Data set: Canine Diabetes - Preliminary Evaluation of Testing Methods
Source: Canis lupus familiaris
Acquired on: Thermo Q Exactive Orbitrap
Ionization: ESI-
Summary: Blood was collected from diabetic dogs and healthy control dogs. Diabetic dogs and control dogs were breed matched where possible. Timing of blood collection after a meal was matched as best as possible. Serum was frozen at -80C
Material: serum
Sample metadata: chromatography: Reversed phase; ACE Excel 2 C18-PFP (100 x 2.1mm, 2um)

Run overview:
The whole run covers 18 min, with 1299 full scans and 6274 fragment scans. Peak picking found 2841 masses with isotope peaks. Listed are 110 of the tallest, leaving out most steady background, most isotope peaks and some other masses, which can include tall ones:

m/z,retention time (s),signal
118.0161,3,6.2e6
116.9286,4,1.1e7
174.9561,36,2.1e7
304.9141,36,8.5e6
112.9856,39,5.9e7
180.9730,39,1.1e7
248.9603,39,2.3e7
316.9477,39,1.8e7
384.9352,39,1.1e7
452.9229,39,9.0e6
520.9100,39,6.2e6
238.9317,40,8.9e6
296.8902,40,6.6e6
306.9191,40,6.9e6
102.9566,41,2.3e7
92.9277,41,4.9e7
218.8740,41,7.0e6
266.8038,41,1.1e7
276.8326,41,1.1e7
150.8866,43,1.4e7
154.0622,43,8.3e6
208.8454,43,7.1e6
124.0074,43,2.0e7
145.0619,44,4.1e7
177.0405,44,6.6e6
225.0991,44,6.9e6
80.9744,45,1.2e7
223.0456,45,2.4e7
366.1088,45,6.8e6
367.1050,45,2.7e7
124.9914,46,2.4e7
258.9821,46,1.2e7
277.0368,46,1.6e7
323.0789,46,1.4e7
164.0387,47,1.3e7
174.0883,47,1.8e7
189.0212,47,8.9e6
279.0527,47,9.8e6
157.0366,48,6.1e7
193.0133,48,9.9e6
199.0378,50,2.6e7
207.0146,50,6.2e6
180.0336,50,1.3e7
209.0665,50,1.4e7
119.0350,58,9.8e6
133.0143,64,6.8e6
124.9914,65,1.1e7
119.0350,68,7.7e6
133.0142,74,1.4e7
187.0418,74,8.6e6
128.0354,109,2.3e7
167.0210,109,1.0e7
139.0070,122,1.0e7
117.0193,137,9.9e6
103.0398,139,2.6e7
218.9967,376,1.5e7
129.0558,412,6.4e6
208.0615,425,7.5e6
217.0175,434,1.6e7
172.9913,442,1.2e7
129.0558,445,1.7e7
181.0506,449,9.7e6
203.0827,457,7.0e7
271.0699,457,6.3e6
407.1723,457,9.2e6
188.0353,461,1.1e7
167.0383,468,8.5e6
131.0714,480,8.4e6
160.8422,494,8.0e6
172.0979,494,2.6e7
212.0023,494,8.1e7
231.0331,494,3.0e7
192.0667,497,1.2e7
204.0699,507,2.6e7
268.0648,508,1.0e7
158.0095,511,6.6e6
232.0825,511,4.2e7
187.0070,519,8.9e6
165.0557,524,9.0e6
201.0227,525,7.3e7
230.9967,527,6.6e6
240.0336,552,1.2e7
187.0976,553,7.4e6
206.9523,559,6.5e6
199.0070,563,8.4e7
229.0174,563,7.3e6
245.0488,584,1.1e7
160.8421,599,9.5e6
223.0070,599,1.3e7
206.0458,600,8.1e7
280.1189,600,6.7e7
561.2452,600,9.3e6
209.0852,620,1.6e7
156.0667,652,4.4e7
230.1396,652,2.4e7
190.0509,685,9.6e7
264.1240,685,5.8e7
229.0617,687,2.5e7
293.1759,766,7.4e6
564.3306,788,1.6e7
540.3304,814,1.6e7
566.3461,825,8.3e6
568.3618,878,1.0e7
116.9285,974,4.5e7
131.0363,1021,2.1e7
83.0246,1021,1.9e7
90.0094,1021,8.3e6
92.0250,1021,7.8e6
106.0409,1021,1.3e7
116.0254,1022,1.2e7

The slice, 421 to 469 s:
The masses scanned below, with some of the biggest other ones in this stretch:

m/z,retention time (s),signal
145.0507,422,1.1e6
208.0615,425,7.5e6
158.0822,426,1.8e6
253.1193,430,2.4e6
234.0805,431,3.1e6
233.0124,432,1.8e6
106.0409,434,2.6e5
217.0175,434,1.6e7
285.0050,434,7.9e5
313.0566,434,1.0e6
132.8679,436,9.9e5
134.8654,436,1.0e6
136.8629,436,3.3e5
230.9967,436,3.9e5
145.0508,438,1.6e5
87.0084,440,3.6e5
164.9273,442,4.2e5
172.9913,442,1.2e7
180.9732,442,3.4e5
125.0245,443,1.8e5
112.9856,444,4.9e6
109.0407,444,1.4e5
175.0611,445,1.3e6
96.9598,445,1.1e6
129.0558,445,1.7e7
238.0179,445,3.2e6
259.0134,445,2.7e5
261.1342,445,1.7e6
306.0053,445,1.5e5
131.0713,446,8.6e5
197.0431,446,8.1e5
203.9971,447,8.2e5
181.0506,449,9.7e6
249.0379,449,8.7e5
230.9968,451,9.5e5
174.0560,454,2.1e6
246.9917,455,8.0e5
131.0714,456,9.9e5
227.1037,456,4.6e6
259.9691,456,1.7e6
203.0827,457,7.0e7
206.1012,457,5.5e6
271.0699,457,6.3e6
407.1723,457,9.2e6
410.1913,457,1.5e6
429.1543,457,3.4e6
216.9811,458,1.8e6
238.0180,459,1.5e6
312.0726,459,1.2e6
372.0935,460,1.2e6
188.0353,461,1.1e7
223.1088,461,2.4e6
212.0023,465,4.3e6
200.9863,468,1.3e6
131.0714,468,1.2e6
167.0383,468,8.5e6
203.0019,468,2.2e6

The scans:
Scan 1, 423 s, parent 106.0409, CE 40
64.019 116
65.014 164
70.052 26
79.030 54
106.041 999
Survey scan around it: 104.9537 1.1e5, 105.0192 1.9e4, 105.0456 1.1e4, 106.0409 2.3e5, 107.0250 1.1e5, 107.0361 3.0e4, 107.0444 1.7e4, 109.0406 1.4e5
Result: Ion C5H4N3-, likely [M-H]- of C5H5N3; structure open.
Peaks:
64.019 C4H2N- (loss of CH2N2)
65.014 C3HN2- (loss of C2H3N)
79.030 C4H3N2- (loss of HCN)
106.041 C5H4N3- (precursor)

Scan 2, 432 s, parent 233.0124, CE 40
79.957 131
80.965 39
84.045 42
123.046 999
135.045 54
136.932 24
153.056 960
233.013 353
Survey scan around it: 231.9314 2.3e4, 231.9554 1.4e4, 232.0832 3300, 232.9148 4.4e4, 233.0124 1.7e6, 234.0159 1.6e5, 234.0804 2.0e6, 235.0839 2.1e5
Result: Ion C8H9O6S-, likely [M-H]- of C8H10O6S; structure open. Likely class: Organic sulfuric acids and derivatives.
Peaks:
123.046 C7H7O2- (loss of CH2O4S)
135.045 C8H7O2- (loss of H2O4S)
153.056 C8H9O3- (loss of SO3)
233.013 C8H9O6S- (precursor)
Structure candidates for C8H10O6S [M-H]-, most likely first:
Hydroxy Tyrosol 4-Sulfate, O=S(=O)(O)Oc1ccc(CCO)cc1O (8%)
Hydroxytyrosol 3'-sulfate, O=S(=O)(O)Oc1cc(CCO)ccc1O (6%)
none of these (86%)

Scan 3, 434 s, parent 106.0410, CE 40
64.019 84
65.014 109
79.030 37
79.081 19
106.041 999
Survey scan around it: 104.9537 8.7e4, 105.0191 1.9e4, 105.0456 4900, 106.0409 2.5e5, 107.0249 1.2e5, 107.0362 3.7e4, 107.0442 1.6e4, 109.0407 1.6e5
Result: Ion C5H4N3-, likely [M-H]- of C5H5N3; structure open.
Peaks:
64.019 C4H2N- (loss of CH2N2)
65.014 C3HN2- (loss of C2H3N)
79.030 C4H3N2- (loss of HCN)
106.041 C5H4N3- (precursor)

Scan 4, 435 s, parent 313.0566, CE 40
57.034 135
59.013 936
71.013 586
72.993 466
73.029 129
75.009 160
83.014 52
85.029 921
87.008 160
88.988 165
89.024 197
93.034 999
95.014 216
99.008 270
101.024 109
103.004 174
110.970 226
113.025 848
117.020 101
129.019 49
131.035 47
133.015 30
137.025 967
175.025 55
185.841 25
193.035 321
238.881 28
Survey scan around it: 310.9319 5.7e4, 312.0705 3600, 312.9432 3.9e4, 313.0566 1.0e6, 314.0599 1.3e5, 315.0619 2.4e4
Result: Ion C13H13O9-, likely [M-H]- of C13H14O9; structure open. Likely class: Organooxygen compounds.
Peaks:
57.034 C3H5O-
59.013 C2H3O2-
71.013 C3H3O2-
72.993 C2HO3-
73.029 C3H5O2-
75.009 C2H3O3-
83.014 C4H3O2-
85.029 C4H5O2-
87.008 C3H3O3-
88.988 C2HO4-
89.024 C3H5O3-
93.034 C6H5O-
95.014 C5H3O2-
99.008 C4H3O3-
101.024 C4H5O3-
103.004 C3H3O4-
113.025 C5H5O3-
117.020 C4H5O4- (loss of C9H8O5)
129.019 C5H5O4- (loss of C8H8O5)
131.035 C5H7O4- (loss of C8H6O5)
137.025 C7H5O3- (loss of C6H8O6)
175.025 C6H7O6- (loss of C7H6O3)
193.035 C6H9O7- (loss of C7H4O2)
Structure candidates for C13H14O9 [M-H]-, most likely first:
O=C(OC1OC(C(=O)O)C(O)C(O)C1O)c1ccc(O)cc1 (10%)
1-Salicylate glucuronide, O=C(O)c1ccccc1OC1OC(C(=O)O)C(O)C(O)C1O (5%)
Salicylacyl glucuronide, O=C(OC1OC(C(=O)O)C(O)C(O)C1O)c1ccccc1O (3%)
none of these (82%)

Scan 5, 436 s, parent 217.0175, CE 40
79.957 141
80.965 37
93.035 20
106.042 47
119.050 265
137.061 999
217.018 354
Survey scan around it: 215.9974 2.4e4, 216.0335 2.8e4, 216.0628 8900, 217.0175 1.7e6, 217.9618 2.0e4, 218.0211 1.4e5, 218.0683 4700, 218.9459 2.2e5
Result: Ion C8H9O5S-, likely [M-H]- of C8H10O5S; structure open. Likely class: Organic sulfuric acids and derivatives.
Peaks:
119.050 C8H7O- (loss of H2O4S)
137.061 C8H9O2- (loss of SO3)
217.018 C8H9O5S- (precursor)
Structure candidates for C8H10O5S [M-H]-, most likely first:
Tyrosol 4-sulfate, O=S(=O)(O)Oc1ccc(CCO)cc1 (44%)
none of these (56%)

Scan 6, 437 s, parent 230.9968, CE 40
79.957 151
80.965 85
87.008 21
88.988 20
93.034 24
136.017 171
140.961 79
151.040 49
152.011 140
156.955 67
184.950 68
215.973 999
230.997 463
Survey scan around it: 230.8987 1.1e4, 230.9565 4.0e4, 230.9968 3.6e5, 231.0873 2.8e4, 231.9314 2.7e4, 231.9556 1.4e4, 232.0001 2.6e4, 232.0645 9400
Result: Ion C8H7O6S-, likely [M-H]- of C8H8O6S; structure open.
Peaks:
80.965 HO3S- (loss of C8H6O3)
136.017 C7H4O3-•
151.040 C8H7O3- (loss of SO3)
152.011 C7H4O4-•
215.973 C7H4O6S-•
230.997 C8H7O6S- (precursor)

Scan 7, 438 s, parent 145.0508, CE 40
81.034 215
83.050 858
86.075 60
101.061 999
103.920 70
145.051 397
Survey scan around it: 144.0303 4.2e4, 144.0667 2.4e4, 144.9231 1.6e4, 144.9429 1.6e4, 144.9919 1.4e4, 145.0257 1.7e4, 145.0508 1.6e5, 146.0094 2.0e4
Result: Composition C6H9O4-; not identified further. Likely class: Fatty Acyls.
Peaks:
81.034 C5H5O- (loss of CH2O2 + H2O)
83.050 C5H7O- (loss of CH2O3)
101.061 C5H9O2- (loss of CO2)
145.051 C6H9O4- (precursor)

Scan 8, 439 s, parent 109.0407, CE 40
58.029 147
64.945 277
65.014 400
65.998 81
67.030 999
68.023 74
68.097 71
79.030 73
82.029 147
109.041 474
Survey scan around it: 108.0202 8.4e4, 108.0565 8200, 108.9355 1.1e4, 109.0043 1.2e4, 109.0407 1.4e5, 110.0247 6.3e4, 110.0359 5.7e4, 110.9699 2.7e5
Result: Ion C5H5N2O-, likely [M-H]- of C5H6N2O; structure open.
Peaks:
65.014 C3HN2- (loss of C2H4O)
65.998 C3NO- (loss of C2H5N)
67.030 C3H3N2- (loss of C2H2O)
79.030 C4H3N2- (loss of CH2O)
82.029 C4H4NO- (loss of HCN)
109.041 C5H5N2O- (precursor)
Structure candidates for C5H6N2O [M-H]-, most likely first:
N-[(Z)-2-cyanoethenyl]acetamide, CC(=O)NC=CC#N (48%)
N-(1-cyanoethenyl)acetamide, C=C(C#N)NC(C)=O (8%)
1-acetylaziridine-2-carbonitrile, CC(=O)N1CC1C#N (4%)
2-(2,5-dihydro-1,2-oxazol-3-yl)acetonitrile, N#CCC1=CCON1 (3%)
none of these (37%)

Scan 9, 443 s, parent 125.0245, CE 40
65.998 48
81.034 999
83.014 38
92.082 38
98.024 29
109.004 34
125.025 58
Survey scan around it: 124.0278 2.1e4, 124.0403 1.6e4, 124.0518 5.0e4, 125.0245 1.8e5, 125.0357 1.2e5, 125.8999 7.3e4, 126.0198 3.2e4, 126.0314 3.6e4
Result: Ion C6H5O3-, likely [M-H]- of C6H6O3; structure open.
Peaks:
81.034 C5H5O- (loss of CO2)
125.025 C6H5O3- (precursor)
Structure candidates for C6H6O3 [M-H]-, most likely first:
4-Hydroxy-6-methyl-2-pyrone, Cc1cc(O)cc(=O)o1 (15%)
4-hydroxy-5-methylpyran-2-one, Cc1coc(=O)cc1O (3%)
none of these (82%)

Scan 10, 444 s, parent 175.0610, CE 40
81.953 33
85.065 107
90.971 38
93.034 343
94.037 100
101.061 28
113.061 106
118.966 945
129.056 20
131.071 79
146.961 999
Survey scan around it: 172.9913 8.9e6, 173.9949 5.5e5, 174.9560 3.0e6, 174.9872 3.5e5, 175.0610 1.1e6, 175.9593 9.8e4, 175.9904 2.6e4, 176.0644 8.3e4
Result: Composition C7H11O5-; not identified further. Much of the strong signal is not assigned to this ion. The spectrum may be mixed.

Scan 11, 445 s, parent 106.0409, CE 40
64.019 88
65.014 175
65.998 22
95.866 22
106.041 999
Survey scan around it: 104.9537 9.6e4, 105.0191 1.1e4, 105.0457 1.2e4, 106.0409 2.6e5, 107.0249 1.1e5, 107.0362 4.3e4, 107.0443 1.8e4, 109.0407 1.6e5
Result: Ion C5H4N3-, likely [M-H]- of C5H5N3; structure open.
Peaks:
64.019 C4H2N- (loss of CH2N2)
65.014 C3HN2- (loss of C2H3N)
106.041 C5H4N3- (precursor)

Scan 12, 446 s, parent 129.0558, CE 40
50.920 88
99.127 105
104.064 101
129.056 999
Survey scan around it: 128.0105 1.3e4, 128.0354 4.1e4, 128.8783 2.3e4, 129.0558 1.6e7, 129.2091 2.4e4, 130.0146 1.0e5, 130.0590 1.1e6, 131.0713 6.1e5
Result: Comes out with scan 10, and together they fit one molecule, C6H10O3, as [M+HCOO]- there and [M-H]- here. That would make the ion C6H9O3-.

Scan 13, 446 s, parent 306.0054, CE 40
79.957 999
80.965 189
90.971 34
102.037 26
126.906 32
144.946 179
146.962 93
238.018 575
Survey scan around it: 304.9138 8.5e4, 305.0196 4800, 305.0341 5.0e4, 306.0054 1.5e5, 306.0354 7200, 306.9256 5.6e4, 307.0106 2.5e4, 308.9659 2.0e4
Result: Ion C11H9NNaO6S-, likely [M-H+HCOONa]- of C10H9NO4S; structure open. This ion alone may not settle the call.
Peaks:
80.965 HO3S-
238.018 C10H8NO4S- (loss of CHNaO2)

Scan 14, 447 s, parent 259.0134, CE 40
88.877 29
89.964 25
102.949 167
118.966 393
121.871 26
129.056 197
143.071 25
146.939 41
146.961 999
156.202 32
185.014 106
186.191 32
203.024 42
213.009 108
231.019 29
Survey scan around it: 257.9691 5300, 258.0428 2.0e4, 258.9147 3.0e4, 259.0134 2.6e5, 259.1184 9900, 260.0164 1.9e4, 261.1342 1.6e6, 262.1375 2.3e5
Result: Likely inorganic or metal-containing ion.

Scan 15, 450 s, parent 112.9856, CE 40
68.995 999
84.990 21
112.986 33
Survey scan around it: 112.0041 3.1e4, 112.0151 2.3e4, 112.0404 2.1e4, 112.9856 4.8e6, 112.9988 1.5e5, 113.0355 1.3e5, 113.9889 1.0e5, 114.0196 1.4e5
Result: Likely Trifluoroacetic acid, O=C(O)C(F)(F)F (C2HF3O2, [M-H]-). Likely class: Carboxylic acids and derivatives.
Peaks:
68.995 CF3- (loss of CO2)
112.986 C2F3O2- (precursor)
Structure candidates for C2HF3O2 [M-H]-, most likely first:
Trifluoroacetic acid, O=C(O)C(F)(F)F (81%)
none of these (19%)

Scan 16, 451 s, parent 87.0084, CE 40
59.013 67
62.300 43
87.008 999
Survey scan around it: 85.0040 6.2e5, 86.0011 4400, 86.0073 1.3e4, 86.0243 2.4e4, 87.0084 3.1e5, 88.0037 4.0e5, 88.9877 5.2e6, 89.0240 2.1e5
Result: Composition C3H3O3-; not identified further. May be an in-source fragment.
Peaks:
59.013 C2H3O2- (loss of CO)
87.008 C3H3O3- (precursor)

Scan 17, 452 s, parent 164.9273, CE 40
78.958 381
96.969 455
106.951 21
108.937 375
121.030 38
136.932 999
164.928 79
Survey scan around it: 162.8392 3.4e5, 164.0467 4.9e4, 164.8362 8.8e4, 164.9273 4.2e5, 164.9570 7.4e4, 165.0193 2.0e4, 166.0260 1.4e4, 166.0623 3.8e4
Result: Likely inorganic or metal-containing ion.

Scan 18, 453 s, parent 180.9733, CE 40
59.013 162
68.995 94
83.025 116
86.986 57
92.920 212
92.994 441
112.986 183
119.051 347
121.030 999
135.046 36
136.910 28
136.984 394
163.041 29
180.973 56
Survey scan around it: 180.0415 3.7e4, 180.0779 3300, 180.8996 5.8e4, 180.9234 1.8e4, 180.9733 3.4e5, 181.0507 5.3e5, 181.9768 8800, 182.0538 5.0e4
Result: Best ion formula, uncertain: C3HF3NaO4-. This ion alone may not settle the call. Much of the strong signal is not assigned to this ion. The spectrum may be mixed.

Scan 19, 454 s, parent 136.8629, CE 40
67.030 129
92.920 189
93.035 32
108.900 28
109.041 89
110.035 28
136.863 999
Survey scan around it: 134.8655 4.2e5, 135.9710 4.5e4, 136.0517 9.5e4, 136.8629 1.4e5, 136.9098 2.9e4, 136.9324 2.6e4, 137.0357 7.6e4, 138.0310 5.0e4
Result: Likely inorganic or metal-containing ion. The spectrum may be mixed.

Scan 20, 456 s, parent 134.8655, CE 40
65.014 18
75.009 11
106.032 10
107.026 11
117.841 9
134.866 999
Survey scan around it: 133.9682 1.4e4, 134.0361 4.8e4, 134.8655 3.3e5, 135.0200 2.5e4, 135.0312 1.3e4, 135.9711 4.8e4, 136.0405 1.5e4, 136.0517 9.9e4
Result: Likely inorganic or metal-containing ion. This scan alone may not settle the call.

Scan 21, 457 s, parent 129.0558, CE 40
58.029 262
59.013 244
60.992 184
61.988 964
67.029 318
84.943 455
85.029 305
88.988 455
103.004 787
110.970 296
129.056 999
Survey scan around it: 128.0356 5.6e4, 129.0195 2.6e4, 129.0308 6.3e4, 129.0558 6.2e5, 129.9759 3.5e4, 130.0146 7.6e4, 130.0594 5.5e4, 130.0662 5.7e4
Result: This mass peaks at the same time as that of scan 10, and the two masses fit one molecule, C6H10O3, as [M+HCOO]- there and [M-H]- here. The ion is then C6H9O3-.

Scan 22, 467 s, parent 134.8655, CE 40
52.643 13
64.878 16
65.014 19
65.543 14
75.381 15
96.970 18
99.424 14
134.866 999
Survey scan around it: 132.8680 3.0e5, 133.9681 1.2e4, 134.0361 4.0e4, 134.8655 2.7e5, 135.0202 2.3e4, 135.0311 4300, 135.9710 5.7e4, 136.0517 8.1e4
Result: Likely inorganic or metal-containing ion. This scan alone may not settle the call.

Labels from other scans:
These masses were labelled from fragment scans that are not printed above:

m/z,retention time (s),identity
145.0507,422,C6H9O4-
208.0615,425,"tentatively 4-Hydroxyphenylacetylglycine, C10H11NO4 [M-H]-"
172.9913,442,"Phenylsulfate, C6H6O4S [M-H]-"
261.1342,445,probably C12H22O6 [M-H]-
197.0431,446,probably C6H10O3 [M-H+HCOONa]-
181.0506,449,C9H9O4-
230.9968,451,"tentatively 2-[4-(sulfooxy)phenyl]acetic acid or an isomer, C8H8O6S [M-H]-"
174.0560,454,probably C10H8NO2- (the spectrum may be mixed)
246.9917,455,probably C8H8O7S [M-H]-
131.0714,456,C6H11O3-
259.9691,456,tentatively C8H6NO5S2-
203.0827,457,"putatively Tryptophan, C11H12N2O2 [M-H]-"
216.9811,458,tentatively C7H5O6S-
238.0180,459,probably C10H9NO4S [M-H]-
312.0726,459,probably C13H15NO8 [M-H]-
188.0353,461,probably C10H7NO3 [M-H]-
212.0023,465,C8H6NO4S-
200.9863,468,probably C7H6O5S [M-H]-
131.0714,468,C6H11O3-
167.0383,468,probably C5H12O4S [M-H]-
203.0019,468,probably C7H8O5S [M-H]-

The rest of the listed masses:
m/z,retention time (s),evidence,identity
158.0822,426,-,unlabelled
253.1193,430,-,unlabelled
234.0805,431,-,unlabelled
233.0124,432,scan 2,probably C8H10O6S [M-H]-
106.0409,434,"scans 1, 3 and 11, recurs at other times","probably C5H5N3 [M-H]- (perhaps background, or a peak's tail)"
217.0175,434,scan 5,probably C8H10O5S [M-H]-
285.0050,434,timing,probably [M-H+HCOONa]- of the molecule that gives 217.0175 (C8H10O5S)
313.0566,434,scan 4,probably C13H14O9 [M-H]-
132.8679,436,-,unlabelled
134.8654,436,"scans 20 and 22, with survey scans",probably an isotope peak of 132.8679
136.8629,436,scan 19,probably an inorganic or metal-containing ion
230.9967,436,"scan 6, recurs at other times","probably C8H8O6S [M-H]- (perhaps background, or a peak's tail)"
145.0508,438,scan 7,C6H9O4-
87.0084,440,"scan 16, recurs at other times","probably C3H3O3- (perhaps background, or a peak's tail)"
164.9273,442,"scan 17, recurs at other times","probably an inorganic or metal-containing ion (perhaps background, or a peak's tail)"
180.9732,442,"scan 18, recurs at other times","tentatively C3HF3NaO4- (the spectrum may be mixed) (perhaps background, or a peak's tail)"
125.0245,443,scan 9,probably C6H6O3 [M-H]-
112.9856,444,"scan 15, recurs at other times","likely Trifluoroacetic acid, C2HF3O2 [M-H]-, usually a lab contaminant (perhaps background, or a peak's tail)"
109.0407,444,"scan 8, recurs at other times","probably C5H6N2O [M-H]- (perhaps background, or a peak's tail)"
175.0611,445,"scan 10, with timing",probably [M+HCOO]- of the molecule that gives 197.0431 (C6H10O3)
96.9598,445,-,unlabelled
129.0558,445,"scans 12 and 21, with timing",probably [M-H]- of the molecule that gives 197.0431 (C6H10O3)
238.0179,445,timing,probably [M-H]- of the molecule that gives 306.0053 (C10H9NO4S)
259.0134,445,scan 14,probably an inorganic or metal-containing ion
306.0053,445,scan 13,probably C10H9NO4S [M-H+HCOONa]-
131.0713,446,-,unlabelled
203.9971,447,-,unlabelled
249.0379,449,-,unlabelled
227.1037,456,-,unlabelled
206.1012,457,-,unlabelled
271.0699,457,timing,probably [M-H+HCOONa]- of the molecule that gives 203.0827 (putatively Tryptophan)
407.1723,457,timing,probably [2M-H]- of the molecule that gives 203.0827 (putatively Tryptophan)
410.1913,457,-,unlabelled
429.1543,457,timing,probably [2M+Na-2H]- of the molecule that gives 203.0827 (putatively Tryptophan)
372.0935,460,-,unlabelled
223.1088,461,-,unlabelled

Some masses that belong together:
- At 434 s, 2 masses probably come from one molecule, C8H10O5S: 217.0175 [M-H]- and 285.0050 [M-H+HCOONa]-.
- At 445 s, 2 masses probably come from one molecule, C10H9NO4S: 306.0053 [M-H+HCOONa]- and 238.0179 [M-H]-.
- At 446 s, 3 masses probably come from one molecule, C6H10O3: 197.0431 [M-H+HCOONa]-, 129.0558 [M-H]- and 175.0611 [M+HCOO]-.
- At 457 s, 4 masses probably come from one molecule, putatively Tryptophan (C11H12N2O2): 203.0827 [M-H]-, 271.0699 [M-H+HCOONa]-, 407.1723 [2M-H]- and 429.1543 [2M+Na-2H]-.